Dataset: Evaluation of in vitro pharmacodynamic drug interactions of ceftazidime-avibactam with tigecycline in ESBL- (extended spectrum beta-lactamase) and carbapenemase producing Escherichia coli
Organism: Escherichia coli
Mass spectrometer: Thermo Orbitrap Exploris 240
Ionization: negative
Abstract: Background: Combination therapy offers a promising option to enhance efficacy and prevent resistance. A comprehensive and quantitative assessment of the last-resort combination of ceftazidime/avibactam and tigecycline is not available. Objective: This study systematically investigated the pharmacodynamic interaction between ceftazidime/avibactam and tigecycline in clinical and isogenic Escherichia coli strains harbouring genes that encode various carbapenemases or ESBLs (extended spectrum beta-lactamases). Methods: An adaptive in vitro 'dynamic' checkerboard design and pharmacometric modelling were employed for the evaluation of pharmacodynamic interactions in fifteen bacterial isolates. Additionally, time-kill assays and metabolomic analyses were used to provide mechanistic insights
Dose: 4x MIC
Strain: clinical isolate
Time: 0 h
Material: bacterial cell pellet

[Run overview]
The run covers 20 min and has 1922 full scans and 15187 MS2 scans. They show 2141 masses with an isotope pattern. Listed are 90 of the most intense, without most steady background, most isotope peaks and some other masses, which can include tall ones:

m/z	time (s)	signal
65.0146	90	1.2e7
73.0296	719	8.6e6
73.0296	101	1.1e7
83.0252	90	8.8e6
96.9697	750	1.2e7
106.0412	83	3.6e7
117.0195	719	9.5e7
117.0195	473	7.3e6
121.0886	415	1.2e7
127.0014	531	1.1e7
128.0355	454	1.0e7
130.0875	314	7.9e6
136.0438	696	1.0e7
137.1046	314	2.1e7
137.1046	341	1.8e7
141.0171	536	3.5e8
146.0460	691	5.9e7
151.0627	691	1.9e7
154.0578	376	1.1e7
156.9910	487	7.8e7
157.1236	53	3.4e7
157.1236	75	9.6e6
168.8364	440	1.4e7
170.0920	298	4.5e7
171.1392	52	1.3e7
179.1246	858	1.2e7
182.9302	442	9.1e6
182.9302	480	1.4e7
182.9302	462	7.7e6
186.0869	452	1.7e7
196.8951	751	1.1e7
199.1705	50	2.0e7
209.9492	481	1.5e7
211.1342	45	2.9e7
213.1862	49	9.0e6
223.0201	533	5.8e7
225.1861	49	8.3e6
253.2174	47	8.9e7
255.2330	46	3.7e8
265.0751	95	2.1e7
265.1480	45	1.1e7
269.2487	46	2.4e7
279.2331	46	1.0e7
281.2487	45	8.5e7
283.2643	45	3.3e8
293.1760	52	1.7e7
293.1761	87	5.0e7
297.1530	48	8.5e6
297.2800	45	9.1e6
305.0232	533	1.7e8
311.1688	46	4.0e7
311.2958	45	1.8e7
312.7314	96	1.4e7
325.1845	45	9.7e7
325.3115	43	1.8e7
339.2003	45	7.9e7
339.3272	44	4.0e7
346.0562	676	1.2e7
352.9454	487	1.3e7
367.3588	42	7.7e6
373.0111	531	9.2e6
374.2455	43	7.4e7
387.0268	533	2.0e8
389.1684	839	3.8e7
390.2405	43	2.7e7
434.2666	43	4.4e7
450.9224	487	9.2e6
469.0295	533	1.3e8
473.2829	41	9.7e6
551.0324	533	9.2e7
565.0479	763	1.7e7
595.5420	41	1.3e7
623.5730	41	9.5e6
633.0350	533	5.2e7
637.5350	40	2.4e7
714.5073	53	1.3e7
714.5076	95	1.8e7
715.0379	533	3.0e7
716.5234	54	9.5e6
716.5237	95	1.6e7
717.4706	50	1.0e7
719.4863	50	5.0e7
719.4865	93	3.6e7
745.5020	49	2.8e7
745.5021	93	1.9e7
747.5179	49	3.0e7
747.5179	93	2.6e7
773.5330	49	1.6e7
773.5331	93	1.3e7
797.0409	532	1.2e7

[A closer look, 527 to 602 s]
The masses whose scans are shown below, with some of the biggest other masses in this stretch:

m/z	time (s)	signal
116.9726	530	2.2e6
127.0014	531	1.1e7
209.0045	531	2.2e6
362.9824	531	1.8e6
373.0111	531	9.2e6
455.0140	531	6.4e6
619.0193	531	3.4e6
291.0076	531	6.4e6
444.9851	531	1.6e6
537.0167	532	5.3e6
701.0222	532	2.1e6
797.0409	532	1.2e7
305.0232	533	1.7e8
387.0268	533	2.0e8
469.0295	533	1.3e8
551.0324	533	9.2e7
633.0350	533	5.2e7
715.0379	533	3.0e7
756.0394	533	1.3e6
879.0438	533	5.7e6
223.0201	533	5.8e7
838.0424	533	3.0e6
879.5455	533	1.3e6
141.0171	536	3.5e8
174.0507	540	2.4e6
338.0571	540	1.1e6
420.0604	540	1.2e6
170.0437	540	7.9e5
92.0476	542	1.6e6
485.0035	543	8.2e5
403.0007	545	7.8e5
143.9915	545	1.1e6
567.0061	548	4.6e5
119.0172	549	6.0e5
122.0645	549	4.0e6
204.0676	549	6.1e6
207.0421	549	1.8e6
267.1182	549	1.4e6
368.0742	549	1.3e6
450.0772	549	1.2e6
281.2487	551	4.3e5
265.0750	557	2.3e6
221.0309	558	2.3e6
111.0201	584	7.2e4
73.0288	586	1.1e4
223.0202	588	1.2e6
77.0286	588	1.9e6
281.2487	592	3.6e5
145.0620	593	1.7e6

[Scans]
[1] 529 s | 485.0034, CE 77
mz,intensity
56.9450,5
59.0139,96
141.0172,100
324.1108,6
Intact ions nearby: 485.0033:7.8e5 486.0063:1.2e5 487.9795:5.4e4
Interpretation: Reads as salt cluster ion (C12H18O12Na4K-). Confidence 0.80.

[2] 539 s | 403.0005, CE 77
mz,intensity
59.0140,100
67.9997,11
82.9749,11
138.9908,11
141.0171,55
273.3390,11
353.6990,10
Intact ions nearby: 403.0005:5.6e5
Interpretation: Reads as salt cluster ion (C10H15O10Na3K-). This scan alone may not settle the call. Confidence 0.95.

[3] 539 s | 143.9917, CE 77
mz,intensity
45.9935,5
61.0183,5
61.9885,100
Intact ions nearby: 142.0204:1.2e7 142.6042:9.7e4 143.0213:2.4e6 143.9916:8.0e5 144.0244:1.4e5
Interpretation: Reads as salt cluster ion (C2H3NO5Na-). Confidence 0.97.

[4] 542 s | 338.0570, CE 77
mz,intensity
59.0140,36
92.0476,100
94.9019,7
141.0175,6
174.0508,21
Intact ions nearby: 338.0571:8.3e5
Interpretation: No confident formula. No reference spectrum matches.

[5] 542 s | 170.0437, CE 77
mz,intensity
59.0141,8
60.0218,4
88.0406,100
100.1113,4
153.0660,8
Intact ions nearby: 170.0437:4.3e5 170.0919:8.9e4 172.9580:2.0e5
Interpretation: No confident formula. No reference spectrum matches.

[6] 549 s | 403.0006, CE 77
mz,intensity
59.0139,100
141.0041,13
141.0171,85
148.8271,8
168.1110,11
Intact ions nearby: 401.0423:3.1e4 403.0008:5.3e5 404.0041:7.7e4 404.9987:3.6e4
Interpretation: Reads as salt cluster ion (C10H15O10Na3K-). Confidence 0.96.

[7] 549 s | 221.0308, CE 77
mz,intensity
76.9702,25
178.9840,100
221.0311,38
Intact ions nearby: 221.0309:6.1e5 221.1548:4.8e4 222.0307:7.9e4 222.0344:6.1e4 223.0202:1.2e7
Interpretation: Reads as inorganic or metal-containing ion. Confidence 0.80.

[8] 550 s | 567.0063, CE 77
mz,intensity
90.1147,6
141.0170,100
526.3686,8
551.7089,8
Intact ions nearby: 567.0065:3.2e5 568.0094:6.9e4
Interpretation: Reads as salt cluster ion (C12H21O16PNa5-). This scan alone may not settle the call. Confidence 0.74.

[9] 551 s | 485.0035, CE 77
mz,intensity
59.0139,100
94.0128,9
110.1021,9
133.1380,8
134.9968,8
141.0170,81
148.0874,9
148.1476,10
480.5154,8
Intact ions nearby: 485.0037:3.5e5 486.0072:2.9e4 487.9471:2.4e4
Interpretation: Reads as salt cluster ion (C12H18O12Na4K-). This scan alone may not settle the call. Confidence 0.80.

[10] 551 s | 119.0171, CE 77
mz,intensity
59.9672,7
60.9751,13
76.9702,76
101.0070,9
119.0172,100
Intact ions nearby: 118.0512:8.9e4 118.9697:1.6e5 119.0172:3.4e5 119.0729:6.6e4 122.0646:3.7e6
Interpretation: Best ion formula, uncertain: C4H7O2S-. Confidence 0.51.
Peaks: m/z 60.9751 CHOS- (loss of C3H6O) | m/z 76.9702 CHO2S- (loss of C3H6) | m/z 101.0070 C4H5OS- (loss of H2O) | m/z 119.0172 C4H7O2S- (precursor)

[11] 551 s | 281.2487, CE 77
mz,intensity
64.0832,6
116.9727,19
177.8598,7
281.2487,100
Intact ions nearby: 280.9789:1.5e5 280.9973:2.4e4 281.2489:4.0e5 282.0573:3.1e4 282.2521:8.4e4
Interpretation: Best ion formula, uncertain: C18H33O2-.

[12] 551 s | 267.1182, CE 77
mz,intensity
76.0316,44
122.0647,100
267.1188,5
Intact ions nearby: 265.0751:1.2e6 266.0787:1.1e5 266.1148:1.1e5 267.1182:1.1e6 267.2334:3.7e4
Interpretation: Formula candidates: C13H19N2O2S-, score 0.10. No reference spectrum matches.

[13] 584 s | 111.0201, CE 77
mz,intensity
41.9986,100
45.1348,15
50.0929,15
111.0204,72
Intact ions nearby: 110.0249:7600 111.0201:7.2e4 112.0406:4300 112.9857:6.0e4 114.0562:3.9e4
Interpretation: Composition C4H3N2O2-; not identified further. This scan alone may not settle the call. Confidence 0.98.
Peaks: m/z 41.9986 CNO- (loss of C3H3NO) | m/z 111.0204 C4H3N2O2- (precursor)

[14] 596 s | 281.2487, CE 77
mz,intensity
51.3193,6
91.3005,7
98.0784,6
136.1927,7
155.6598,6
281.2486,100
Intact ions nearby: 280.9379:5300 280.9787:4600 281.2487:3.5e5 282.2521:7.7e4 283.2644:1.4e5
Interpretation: Composition C18H33O2-; not identified further. This scan alone may not settle the call.

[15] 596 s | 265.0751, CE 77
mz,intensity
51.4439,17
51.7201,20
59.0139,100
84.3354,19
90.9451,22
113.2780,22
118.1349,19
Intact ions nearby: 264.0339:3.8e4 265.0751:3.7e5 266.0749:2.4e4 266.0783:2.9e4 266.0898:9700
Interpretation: Best ion formula, uncertain: C10H17O6S-. This scan alone may not settle the call. Much of the strong signal is not assigned to this ion.

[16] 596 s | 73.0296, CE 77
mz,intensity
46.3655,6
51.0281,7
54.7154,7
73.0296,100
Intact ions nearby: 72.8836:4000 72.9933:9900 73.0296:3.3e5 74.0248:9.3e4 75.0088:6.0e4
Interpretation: Composition C3H5O2-; not identified further. This scan alone may not settle the call.

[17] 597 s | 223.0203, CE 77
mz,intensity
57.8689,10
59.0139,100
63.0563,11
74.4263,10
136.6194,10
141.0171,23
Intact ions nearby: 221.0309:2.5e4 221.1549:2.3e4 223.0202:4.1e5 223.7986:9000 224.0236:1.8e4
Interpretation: Reads as salt cluster ion (C6H9O6Na2-). Confidence 0.97.

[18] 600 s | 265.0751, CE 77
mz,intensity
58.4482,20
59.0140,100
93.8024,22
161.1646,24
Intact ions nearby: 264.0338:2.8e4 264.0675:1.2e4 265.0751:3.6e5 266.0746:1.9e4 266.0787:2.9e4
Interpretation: Best ion formula, uncertain: C10H17O6S-. This scan alone may not settle the call. Confidence 0.87.
Peaks: m/z 59.0140 C2H3O2-

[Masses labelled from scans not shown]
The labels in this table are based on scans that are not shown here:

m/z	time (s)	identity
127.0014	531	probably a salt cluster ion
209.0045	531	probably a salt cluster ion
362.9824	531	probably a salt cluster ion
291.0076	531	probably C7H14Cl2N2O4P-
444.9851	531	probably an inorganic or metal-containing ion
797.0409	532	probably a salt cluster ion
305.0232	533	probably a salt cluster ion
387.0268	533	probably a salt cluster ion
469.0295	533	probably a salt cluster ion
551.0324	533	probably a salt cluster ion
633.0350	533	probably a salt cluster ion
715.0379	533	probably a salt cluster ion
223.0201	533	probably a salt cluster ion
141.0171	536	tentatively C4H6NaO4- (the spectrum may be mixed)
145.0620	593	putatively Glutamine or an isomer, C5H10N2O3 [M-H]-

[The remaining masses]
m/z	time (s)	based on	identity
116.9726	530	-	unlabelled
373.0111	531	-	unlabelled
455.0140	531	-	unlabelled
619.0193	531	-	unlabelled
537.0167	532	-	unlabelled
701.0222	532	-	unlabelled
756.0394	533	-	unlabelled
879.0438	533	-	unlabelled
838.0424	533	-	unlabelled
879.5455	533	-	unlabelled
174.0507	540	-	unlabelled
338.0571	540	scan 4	unlabelled
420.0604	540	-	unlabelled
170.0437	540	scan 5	unlabelled
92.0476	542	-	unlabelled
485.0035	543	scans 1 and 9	probably a salt cluster ion
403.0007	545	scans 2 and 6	probably a salt cluster ion
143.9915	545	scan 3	probably a salt cluster ion
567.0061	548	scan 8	probably a salt cluster ion
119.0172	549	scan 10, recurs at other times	tentatively C4H7O2S- (perhaps background, or a peak's tail)
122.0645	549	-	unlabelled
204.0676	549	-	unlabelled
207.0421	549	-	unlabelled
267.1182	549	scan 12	unlabelled
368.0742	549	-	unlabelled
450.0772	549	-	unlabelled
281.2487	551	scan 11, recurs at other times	tentatively C18H33O2- (perhaps background, or a peak's tail)
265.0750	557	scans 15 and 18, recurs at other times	tentatively C10H17O6S- (the spectrum may be mixed) (perhaps background, or a peak's tail)
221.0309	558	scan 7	probably an inorganic or metal-containing ion
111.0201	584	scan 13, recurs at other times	probably C4H3N2O2- (perhaps background, or a peak's tail)
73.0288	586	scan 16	probably C3H5O2-
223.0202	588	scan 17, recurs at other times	probably a salt cluster ion (perhaps background, or a peak's tail)
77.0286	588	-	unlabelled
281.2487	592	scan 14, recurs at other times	probably C18H33O2- (perhaps background, or a peak's tail)